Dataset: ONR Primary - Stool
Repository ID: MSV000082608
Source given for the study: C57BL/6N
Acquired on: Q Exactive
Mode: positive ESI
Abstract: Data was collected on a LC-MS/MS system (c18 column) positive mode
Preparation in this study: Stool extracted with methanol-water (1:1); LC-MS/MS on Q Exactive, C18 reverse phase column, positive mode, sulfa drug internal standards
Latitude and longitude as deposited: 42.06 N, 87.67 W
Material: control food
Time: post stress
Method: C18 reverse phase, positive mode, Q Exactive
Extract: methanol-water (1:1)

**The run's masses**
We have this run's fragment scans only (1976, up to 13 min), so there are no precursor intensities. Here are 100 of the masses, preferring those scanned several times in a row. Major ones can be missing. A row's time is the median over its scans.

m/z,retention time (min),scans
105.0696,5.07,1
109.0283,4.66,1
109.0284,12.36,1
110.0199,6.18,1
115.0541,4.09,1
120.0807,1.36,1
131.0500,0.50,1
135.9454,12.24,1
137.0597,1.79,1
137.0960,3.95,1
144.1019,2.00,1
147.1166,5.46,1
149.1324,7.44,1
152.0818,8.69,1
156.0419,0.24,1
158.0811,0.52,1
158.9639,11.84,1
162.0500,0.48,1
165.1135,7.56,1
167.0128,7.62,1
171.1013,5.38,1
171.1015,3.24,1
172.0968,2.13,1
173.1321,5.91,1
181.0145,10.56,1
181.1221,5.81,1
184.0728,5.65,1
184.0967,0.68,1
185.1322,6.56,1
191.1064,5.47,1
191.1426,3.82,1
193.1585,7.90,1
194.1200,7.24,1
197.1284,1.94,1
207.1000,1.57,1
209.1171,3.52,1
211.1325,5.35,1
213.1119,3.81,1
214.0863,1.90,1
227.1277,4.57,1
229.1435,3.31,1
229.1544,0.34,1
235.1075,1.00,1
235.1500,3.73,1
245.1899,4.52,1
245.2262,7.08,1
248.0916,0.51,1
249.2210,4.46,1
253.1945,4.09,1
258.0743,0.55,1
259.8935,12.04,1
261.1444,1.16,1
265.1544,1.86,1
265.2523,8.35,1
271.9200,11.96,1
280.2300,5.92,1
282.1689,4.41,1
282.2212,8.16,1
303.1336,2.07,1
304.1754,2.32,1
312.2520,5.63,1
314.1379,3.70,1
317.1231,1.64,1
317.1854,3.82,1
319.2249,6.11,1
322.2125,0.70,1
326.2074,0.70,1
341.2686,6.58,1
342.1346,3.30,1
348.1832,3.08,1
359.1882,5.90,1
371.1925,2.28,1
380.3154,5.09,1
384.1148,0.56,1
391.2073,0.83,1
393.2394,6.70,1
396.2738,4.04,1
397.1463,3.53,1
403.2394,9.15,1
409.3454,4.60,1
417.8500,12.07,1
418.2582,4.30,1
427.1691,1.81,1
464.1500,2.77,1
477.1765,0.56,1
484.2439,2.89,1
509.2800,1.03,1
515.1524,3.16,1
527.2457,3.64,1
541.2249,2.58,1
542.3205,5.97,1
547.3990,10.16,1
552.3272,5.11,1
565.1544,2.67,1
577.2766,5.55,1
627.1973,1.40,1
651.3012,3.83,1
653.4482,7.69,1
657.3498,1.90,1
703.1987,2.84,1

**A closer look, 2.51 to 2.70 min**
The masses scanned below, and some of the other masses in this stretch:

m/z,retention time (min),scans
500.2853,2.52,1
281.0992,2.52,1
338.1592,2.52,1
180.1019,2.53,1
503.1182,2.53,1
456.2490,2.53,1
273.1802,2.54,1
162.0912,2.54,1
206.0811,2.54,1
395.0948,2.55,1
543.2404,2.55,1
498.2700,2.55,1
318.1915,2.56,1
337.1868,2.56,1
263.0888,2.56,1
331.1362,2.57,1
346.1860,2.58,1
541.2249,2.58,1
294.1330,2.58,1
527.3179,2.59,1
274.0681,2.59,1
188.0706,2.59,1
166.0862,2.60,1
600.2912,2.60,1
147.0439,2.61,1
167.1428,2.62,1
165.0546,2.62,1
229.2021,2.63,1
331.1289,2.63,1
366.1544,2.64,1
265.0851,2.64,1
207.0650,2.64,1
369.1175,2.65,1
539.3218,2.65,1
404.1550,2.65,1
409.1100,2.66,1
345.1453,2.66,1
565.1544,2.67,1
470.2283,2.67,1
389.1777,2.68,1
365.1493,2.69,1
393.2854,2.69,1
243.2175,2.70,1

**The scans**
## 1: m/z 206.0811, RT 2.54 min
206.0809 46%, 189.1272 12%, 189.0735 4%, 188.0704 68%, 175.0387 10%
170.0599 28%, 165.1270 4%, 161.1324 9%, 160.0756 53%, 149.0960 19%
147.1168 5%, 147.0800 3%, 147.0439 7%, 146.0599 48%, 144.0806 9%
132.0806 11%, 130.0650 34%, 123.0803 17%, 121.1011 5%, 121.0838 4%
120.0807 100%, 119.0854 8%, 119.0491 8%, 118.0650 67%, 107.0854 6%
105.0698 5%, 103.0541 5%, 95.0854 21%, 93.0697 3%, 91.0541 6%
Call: Likely Indolelactic acid, O=C(O)C(O)Cc1c[nH]c2ccccc12 (C11H11NO3, [M+H]+). Confidence 0.86. Likely class: Indoles and derivatives.
Structure candidates for C11H11NO3 [M+H]+, most likely first:
- 86% Indolelactic acid, O=C(O)C(O)Cc1c[nH]c2ccccc12
- 14% none of these
Assigned peaks:
- 206.0809 C11H12NO3+ precursor
- 188.0704 C11H10NO2+ (loss of H2O)
- 175.0387 C10H7O3+ (loss of CH5N)
- 170.0599 C11H8NO+ (loss of 2 H2O)
- 160.0756 C10H10NO+ (loss of CH2O2)
- 147.0439 C9H7O2+ (loss of C2H5NO)
- 146.0599 C9H8NO+ (loss of C2H4O2)
- 144.0806 C10H10N+ (loss of CH2O3)
- 132.0806 C9H10N+ from *Cc1c[nH]c2ccccc12
- 130.0650 C9H8N+ indolylmethyl (quinolinium)
- 123.0803 C8H11O+ (loss of C3HNO2)
- 120.0807 C8H10N+ (loss of C3H2O3)
- 119.0854 C9H11+ (loss of C2HNO3)
- 119.0491 C8H7O+ (loss of C3H5NO2)
- 118.0650 C8H8N+ from *c1c[nH]c2ccccc12
- 107.0854 C8H11+ (loss of C3HNO3)
- 105.0698 C8H9+
- 103.0541 C8H7+
- 91.0541 C7H7+

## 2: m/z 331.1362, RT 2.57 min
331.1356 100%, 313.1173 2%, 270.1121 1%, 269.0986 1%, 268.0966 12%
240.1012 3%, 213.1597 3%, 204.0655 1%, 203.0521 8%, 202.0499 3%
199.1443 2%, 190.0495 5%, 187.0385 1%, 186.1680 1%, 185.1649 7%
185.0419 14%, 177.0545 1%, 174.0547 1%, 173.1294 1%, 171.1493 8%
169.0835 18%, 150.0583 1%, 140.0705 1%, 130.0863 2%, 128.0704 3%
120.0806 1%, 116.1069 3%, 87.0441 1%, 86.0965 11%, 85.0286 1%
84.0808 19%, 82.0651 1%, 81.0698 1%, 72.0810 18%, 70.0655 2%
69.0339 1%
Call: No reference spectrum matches. No confident formula. Neutral losses: C6H10O5 to 169.0835. Low-mass fragments fit 130.0863 C6H12NO2+, 128.0704 C6H10NO2+, 116.1069 C6H14NO+, 86.0965 C5H12N+, 84.0808 C5H10N+, 72.0810 C4H10N+, 70.0655 C4H8N+. Often a marker: 86.0965 (leucine or isoleucine immonium), 84.0808 (lysine or pipecolate immonium); isomers are possible.

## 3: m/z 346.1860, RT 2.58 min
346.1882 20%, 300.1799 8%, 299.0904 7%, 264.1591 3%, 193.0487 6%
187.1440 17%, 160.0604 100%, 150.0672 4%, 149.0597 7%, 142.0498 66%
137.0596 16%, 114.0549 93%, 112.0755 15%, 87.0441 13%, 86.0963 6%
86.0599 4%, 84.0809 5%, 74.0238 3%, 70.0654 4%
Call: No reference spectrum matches. No confident formula. Low-mass fragments fit 160.0604 C6H10NO4+, 142.0498 C6H8NO3+, 114.0549 C5H8NO2+, 112.0755 C6H10NO+, 87.0441 C4H7O2+, 86.0963 C5H12N+, 84.0809 C5H10N+.

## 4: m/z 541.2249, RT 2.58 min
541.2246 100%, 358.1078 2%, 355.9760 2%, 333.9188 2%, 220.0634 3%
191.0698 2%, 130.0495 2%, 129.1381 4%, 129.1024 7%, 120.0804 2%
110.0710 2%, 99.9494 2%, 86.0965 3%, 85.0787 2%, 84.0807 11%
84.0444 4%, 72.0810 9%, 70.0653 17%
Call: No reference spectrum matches. No confident formula. Low-mass fragments fit 130.0495 C5H8NO3+, 129.1381 C7H17N2+, 129.1024 C6H13N2O+, 120.0804 C8H10N+, 110.0710 C5H8N3+, 86.0965 C5H12N+, 84.0807 C5H10N+, 84.0444 C4H6NO+, 72.0810 C4H10N+, 70.0653 C4H8N+. Often a marker: 86.0965 (leucine or isoleucine immonium), 84.0807 (lysine or pipecolate immonium), 84.0444 (glutamate or glutamine fragment); isomers are possible.

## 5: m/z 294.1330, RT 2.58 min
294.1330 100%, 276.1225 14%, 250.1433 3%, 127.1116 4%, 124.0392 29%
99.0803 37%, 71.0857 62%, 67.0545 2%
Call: Composition C15H20NO5+; not identified further. Confidence 0.99.
Assigned peaks:
- 294.1330 C15H20NO5+ precursor
- 276.1225 C15H18NO4+ (loss of H2O)
- 250.1433 C14H20NO3+ (loss of CO2)
- 127.1116 C8H15O+
- 124.0392 C6H6NO2+
- 99.0803 C6H11O+
- 71.0857 C5H11+

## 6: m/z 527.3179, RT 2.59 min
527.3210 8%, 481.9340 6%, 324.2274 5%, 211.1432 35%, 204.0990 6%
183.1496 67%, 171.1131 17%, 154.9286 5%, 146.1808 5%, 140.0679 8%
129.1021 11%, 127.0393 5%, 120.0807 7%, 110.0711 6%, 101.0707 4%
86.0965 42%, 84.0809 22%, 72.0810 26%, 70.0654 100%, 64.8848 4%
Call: [M+H]+ of C24H42N6O7; a weak lead is CC(C)CC(NC(=O)CNC(=O)C(CC(C)C)NC(=O)C1CCCN1)C(=O)NCC(=O)NC(C)C(=O)O or something close to it. Confidence 0.52. Likely class: Polypeptides.
Assigned peaks:
- 527.3210 C24H43N6O7+ precursor
- 324.2274 C17H30N3O3+
- 211.1432 C11H19N2O2+
- 183.1496 C10H19N2O+
- 171.1131 C8H15N2O2+
- 129.1021 C6H13N2O+
- 127.0393 C6H7O3+
- 120.0807 C8H10N+
- 110.0711 C5H8N3+
- 101.0707 C4H9N2O+
- 86.0965 C5H12N+
- 84.0809 C5H10N+
- 72.0810 C4H10N+
- 70.0654 C4H8N+

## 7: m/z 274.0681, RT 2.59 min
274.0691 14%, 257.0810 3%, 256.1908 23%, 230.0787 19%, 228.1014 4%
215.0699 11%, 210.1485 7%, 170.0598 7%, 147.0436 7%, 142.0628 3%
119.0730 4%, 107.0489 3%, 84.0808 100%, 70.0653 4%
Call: Composition C12H13NNaO5+; not identified further. Another ion of the same compound would help confirm this. Confidence 0.93.
Assigned peaks:
- 274.0691 C12H13NNaO5+ precursor
- 230.0787 C11H13NNaO3+ (loss of CO2)
- 170.0598 C11H8NO+
- 147.0436 C9H7O2+
- 84.0808 C5H10N+
- 70.0653 C4H8N+

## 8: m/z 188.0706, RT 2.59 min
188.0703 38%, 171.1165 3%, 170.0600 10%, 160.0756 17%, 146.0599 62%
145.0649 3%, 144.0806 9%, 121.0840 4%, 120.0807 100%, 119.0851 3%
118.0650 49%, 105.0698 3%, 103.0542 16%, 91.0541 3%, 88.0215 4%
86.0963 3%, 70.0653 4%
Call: Elutes with scan 1, and together they fit one molecule, C11H11NO3, as [M+H]+ there and [M+H-H2O]+ here. The ion is then C11H10NO2+.
Assigned peaks:
- 188.0703 C11H10NO2+ precursor
- 170.0600 C11H8NO+ (loss of H2O)
- 160.0756 C10H10NO+ (loss of CO)
- 146.0599 C9H8NO+ (loss of C2H2O)
- 144.0806 C10H10N+ (loss of CO2)
- 118.0650 C8H8N+ (loss of C3H2O2)
- 103.0542 C8H7+ (loss of C3H3NO2)

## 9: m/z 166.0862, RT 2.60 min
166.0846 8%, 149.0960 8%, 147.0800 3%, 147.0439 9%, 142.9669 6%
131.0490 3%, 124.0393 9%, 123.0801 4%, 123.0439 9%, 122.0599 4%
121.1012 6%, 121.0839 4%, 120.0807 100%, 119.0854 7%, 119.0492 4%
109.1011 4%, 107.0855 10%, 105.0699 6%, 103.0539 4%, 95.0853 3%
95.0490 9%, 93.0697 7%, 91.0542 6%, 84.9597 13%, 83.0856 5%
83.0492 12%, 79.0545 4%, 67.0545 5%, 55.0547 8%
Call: Ion C9H12NO2+, likely [M+H]+ of C9H11NO2; structure open. Confidence 1.00.
Structure candidates for C9H11NO2 [M+H]+, most likely first:
- 48% Phenylalanine, NC(Cc1ccccc1)C(=O)O
- 52% none of these
Assigned peaks:
- 166.0846 C9H12NO2+ precursor
- 124.0393 C6H6NO2+ (loss of C3H6)
- 123.0439 C7H7O2+ (loss of C2H5N)
- 122.0599 C7H8NO+ (loss of C2H4O)
- 120.0807 C8H10N+ (loss of CH2O2)
- 107.0855 C8H11+ (loss of CHNO2)
- 105.0699 C8H9+ (loss of CH3NO2)
- 103.0539 C8H7+ (loss of CH5NO2)
- 95.0490 C6H7O+ (loss of C3H5NO)
- 93.0697 C7H9+ (loss of C2H3NO2)
- 91.0542 C7H7+ (loss of C2H5NO2)
- 83.0856 C6H11+ (loss of C3HNO2)
- 83.0492 C5H7O+ (loss of C4H5NO)
- 79.0545 C6H7+ (loss of C3H5NO2)
- 67.0545 C5H7+ (loss of C4H5NO2)
- 55.0547 C4H7+

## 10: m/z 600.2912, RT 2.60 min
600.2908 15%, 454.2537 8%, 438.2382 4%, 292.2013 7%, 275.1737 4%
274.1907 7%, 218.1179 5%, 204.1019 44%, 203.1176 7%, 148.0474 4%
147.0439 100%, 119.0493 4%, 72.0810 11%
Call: Level 3: related to the [M+H]+ ion of Dicoumaroyl Spermidine, O=C(C=Cc1ccc(O)cc1)NCCCCNCCCNC(=O)C=Cc1ccc(O)cc1, with +C6H10O5 (+162.0528 Da). Likely C31H41N3O9, observed as [M+H]+. The formula is firmer than the structure.
Assigned peaks:
- 600.2908 C31H42N3O9+ precursor
- 454.2537 C22H36N3O7+
- 438.2382 C25H32N3O4+
- 292.2013 C16H26N3O2+
- 274.1907 C16H24N3O+
- 204.1019 C12H14NO2+
- 203.1176 C12H15N2O+
- 147.0439 C9H7O2+
- 119.0493 C8H7O+
- 72.0810 C4H10N+

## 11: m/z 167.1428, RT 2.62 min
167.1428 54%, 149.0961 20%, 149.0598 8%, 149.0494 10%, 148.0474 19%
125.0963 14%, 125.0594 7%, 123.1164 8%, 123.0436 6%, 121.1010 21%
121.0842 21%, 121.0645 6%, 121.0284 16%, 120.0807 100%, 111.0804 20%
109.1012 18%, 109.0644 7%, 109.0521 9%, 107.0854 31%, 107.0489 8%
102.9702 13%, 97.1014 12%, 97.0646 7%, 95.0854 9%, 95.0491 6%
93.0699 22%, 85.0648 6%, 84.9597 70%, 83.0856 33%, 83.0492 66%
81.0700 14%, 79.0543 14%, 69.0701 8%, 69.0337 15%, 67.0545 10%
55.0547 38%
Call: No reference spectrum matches. No confident formula. Neutral losses: C3H6 to 125.0963, C2H6O to 121.1010, C4H8 to 111.0804. Low-mass fragments fit 125.0963 C8H13O+, 123.1164 C9H15+, 121.1010 C9H13+, 111.0804 C7H11O+, 109.1012 C8H13+, 107.0854 C8H11+, 97.1014 C7H13+, 97.0646 C6H9O+, 95.0854 C7H11+, 95.0491 C6H7O+, 93.0699 C7H9+, 85.0648 C5H9O+, 83.0856 C6H11+, 83.0492 C5H7O+, 81.0700 C6H9+, 79.0543 C6H7+, 69.0701 C5H9+, 69.0337 C4H5O+, 67.0545 C5H7+, 55.0547 C4H7+.

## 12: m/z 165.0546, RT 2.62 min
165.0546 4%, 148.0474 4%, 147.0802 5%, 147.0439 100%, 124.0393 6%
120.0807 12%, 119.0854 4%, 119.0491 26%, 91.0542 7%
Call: [M+H]+ of p-coumaric acid (C9H8O3); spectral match. Oc1ccc(C=CC(=O)O)cc1 Ambiguous: 3-hydroxycinnamic acid (O=C(O)C=Cc1cccc(O)c1) fits too.
Assigned peaks:
- 165.0546 C9H9O3+ precursor
- 147.0439 C9H7O2+ (loss of H2O)
- 119.0491 C8H7O+ (loss of CH2O2)
- 91.0542 C7H7+ (loss of C2H2O3)

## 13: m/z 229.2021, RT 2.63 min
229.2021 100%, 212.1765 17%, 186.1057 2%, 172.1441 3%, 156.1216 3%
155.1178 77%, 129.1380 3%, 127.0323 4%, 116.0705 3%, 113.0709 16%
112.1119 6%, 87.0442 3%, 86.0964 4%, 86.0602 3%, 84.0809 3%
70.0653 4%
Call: Ion C11H25N4O+, likely [M+H]+ of C11H24N4O; structure open. Confidence 0.92.
Structure candidates for C11H24N4O [M+H]+, most likely first:
- 15% NCCCNCCCCN1CCCNC1=O (in silico)
- 3% N-(3-aminopropyl)-N'-(3-isocyanatopropyl)butane-1,4-diamine, NCCCNCCCCNCCCN=C=O
- 82% none of these
Assigned peaks:
- 229.2021 C11H25N4O+ precursor
- 212.1765 C11H22N3O+ (loss of NH3)
- 172.1441 C8H18N3O+ (loss of C3H7N)
- 155.1178 C8H15N2O+ (loss of C3H10N2)
- 113.0709 C5H9N2O+
- 112.1119 C7H14N+
- 86.0964 C5H12N+
- 86.0602 C4H8NO+
- 84.0809 C5H10N+
- 70.0653 C4H8N+

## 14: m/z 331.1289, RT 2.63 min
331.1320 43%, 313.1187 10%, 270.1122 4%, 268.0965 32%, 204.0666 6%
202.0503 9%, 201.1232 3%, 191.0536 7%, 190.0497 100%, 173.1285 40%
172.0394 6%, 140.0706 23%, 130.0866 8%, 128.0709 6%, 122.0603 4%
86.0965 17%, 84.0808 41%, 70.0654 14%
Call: Tentative composition C17H19N2O5+. Another ion of the same compound would help confirm this. Confidence 0.74.
Assigned peaks:
- 331.1320 C17H19N2O5+ precursor
- 313.1187 C17H17N2O4+ (loss of H2O)
- 268.0965 C16H14NO3+ (loss of CH5NO2)
- 202.0503 C11H8NO3+
- 190.0497 C10H8NO3+
- 172.0394 C10H6NO2+
- 140.0706 C7H10NO2+
- 130.0866 C6H12NO2+
- 128.0709 C6H10NO2+
- 86.0965 C5H12N+
- 84.0808 C5H10N+
- 70.0654 C4H8N+

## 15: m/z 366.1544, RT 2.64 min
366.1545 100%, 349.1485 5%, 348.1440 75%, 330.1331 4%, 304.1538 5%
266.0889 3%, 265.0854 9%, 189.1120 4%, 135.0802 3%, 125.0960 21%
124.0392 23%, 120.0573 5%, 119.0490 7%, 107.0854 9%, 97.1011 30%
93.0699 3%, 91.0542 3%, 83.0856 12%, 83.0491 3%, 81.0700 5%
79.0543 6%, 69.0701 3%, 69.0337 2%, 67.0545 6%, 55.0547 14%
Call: Tentative composition C18H24NO7+. Confidence 0.54.
Structure candidates for C18H23NO7 [M+H]+, most likely first:
- 13% O=C(O)CCCCCCCC(=O)Oc1cccc(C(=O)NCC(=O)O)c1 (in silico)
- 87% none of these
Assigned peaks:
- 366.1545 C18H24NO7+ precursor
- 348.1440 C18H22NO6+ (loss of H2O)
- 330.1331 C18H20NO5+ (loss of 2 H2O)
- 304.1538 C17H22NO4+ (loss of CH2O3)
- 265.0854 C17H13O3+
- 189.1120 C9H17O4+
- 125.0960 C8H13O+
- 124.0392 C6H6NO2+
- 119.0490 C8H7O+
- 107.0854 C8H11+
- 97.1011 C7H13+
- 93.0699 C7H9+
- 91.0542 C7H7+
- 83.0856 C6H11+
- 81.0700 C6H9+
- 79.0543 C6H7+
- 69.0701 C5H9+
- 67.0545 C5H7+
- 55.0547 C4H7+

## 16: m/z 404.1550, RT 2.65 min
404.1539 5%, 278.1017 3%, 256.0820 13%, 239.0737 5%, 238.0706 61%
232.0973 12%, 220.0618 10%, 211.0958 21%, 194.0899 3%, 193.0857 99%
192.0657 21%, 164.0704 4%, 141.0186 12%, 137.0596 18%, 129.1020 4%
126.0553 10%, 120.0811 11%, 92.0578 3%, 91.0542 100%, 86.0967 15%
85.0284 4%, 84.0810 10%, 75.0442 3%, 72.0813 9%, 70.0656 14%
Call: Tentative composition C17H26NO10+. Confidence 0.70.
Assigned peaks:
- 404.1539 C17H26NO10+ precursor
- 256.0820 C11H14NO6+
- 238.0706 C11H12NO5+
- 211.0958 C11H15O4+
- 193.0857 C11H13O3+
- 192.0657 C10H10NO3+
- 164.0704 C9H10NO2+
- 141.0186 C6H5O4+
- 137.0596 C8H9O2+
- 126.0553 C6H8NO2+
- 120.0811 C8H10N+
- 91.0542 C7H7+
- 86.0967 C5H12N+
- 84.0810 C5H10N+
- 72.0813 C4H10N+
- 70.0656 C4H8N+

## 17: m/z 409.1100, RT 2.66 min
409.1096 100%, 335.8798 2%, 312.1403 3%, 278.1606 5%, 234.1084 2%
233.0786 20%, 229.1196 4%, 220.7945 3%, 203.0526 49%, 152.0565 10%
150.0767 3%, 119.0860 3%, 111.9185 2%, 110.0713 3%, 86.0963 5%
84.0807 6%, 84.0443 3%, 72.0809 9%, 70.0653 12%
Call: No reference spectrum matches. Tentative formulas, best first: C15H17N6O8+, score 0.43. Neutral losses: C6H8O6 to 233.0786. Low-mass fragments fit 119.0860 C9H11+, 110.0713 C5H8N3+, 86.0963 C5H12N+, 84.0807 C5H10N+, 84.0443 C4H6NO+, 72.0809 C4H10N+, 70.0653 C4H8N+. Often a marker: 70.0653 (proline immonium); isomers are possible.

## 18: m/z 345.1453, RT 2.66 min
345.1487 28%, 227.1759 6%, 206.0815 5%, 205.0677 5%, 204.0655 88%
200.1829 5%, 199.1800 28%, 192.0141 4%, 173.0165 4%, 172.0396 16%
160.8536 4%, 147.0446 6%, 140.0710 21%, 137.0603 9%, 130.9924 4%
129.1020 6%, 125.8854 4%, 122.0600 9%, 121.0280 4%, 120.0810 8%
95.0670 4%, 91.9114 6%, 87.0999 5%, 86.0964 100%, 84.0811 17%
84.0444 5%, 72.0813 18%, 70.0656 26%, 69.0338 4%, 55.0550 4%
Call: Tentative composition C18H21N2O5+. The call may need more than this one scan. Confidence 0.62.
Structure candidates for C18H20N2O5 [M+H]+, most likely first:
- 46% Tyr-Tyr, NC(Cc1ccc(O)cc1)C(=O)NC(Cc1ccc(O)cc1)C(=O)O
- 54% none of these
Assigned peaks:
- 206.0815 C11H12NO3+
- 204.0655 C11H10NO3+
- 172.0396 C10H6NO2+
- 147.0446 C9H7O2+
- 140.0710 C7H10NO2+
- 137.0603 C8H9O2+
- 129.1020 C6H13N2O+
- 122.0600 C7H8NO+
- 121.0280 C7H5O2+
- 120.0810 C8H10N+
- 86.0964 C5H12N+
- 84.0811 C5H10N+
- 84.0444 C4H6NO+
- 72.0813 C4H10N+
- 70.0656 C4H8N+
- 55.0550 C4H7+

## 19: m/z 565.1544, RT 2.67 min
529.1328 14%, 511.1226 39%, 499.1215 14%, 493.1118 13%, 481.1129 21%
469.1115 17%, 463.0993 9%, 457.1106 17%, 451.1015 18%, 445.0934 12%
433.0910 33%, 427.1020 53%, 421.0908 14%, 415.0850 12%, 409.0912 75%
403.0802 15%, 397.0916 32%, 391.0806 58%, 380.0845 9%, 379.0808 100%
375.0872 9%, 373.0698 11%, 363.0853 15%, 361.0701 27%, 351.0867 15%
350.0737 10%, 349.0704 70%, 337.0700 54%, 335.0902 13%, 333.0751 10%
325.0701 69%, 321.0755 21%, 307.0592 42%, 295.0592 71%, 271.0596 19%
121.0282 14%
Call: Composition C26H29O14+; not identified further. Confidence 1.00. Likely class: Flavonoids.
Assigned peaks:
- 529.1328 C26H25O12+ (loss of 2 H2O)
- 511.1226 C26H23O11+ (loss of 3 H2O)
- 499.1215 C25H23O11+
- 493.1118 C26H21O10+
- 481.1129 C25H21O10+
- 469.1115 C24H21O10+
- 457.1106 C23H21O10+
- 451.1015 C24H19O9+
- 433.0910 C24H17O8+
- 427.1020 C22H19O9+
- 421.0908 C23H17O8+
- 403.0802 C23H15O7+
- 397.0916 C21H17O8+
- 351.0867 C20H15O6+
- 337.0700 C19H13O6+
- 335.0902 C20H15O5+
- 325.0701 C18H13O6+
- 321.0755 C19H13O5+
- 307.0592 C18H11O5+
- 295.0592 C17H11O5+
- 271.0596 C15H11O5+
- 121.0282 C7H5O2+

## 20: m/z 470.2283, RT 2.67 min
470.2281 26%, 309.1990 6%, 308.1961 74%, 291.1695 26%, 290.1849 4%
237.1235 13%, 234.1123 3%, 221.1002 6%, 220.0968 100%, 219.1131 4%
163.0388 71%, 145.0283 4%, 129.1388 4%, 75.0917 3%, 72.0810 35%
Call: [M+H]+ of C25H31N3O6; a weak lead is NCCCN(CCCCNC(=O)C=Cc1ccc(O)c(O)c1)C(=O)C=Cc1ccc(O)c(O)c1 or something close to it. Confidence 0.52.
Assigned peaks:
- 470.2281 C25H32N3O6+ precursor
- 308.1961 C16H26N3O3+
- 291.1695 C16H23N2O3+
- 290.1849 C16H24N3O2+
- 237.1235 C12H17N2O3+
- 220.0968 C12H14NO3+
- 219.1131 C12H15N2O2+
- 163.0388 C9H7O3+
- 72.0810 C4H10N+

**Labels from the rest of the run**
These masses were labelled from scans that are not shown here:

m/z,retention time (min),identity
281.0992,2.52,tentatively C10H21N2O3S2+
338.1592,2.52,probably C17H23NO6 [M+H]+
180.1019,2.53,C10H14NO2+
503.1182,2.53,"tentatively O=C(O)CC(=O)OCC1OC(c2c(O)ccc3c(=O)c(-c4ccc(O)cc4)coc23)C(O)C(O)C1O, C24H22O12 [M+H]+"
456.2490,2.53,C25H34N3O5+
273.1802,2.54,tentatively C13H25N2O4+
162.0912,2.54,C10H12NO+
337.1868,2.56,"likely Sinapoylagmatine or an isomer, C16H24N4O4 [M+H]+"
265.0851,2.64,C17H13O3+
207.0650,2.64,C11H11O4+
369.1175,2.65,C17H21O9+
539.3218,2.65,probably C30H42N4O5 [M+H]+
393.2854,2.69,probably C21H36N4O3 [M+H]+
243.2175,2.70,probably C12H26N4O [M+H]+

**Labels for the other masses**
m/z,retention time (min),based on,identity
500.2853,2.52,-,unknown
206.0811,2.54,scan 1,"likely Indolelactic acid, C11H11NO3 [M+H]+"
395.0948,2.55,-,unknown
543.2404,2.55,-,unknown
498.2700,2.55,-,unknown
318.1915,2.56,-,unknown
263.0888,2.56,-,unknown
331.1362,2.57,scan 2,unknown
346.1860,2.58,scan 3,unknown
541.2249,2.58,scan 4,unknown
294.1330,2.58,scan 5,C15H20NO5+
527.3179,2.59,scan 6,"tentatively CC(C)CC(NC(=O)CNC(=O)C(CC(C)C)NC(=O)C1CCCN1)C(=O)NCC(=O)NC(C)C(=O)O or an isomer, C24H42N6O7 [M+H]+"
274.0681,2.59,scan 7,probably C12H13NNaO5+
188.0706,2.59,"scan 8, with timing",probably [M+H-H2O]+ of the molecule that gives 206.0811 (likely Indolelactic acid)
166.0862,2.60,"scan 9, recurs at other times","probably C9H11NO2 [M+H]+ (perhaps background, or a peak's tail)"
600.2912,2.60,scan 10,probably C31H41N3O9 [M+H]+
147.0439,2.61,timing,probably [M+H-H2O]+ of the molecule that gives 165.0546 (putatively p-coumaric acid or an isomer)
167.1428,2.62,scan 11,unknown
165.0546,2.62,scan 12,"putatively p-coumaric acid or an isomer, C9H8O3 [M+H]+"
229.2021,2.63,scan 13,probably C11H24N4O [M+H]+
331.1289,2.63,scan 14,tentatively C17H19N2O5+
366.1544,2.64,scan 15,tentatively C18H24NO7+
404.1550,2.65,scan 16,tentatively C17H26NO10+
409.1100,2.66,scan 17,unknown
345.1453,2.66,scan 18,tentatively C18H21N2O5+
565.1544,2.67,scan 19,C26H29O14+
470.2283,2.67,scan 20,"tentatively NCCCN(CCCCNC(=O)C=Cc1ccc(O)c(O)c1)C(=O)C=Cc1ccc(O)c(O)c1 or an isomer, C25H31N3O6 [M+H]+"
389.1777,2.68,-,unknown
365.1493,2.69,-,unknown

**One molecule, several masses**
- At 2.54 min, 2 masses probably come from one molecule, likely Indolelactic acid (C11H11NO3): 206.0811 [M+H]+ and 188.0706 [M+H-H2O]+.
- At 2.62 min, 2 masses probably come from one molecule, putatively p-coumaric acid or an isomer (C9H8O3): 165.0546 [M+H]+ and 147.0439 [M+H-H2O]+.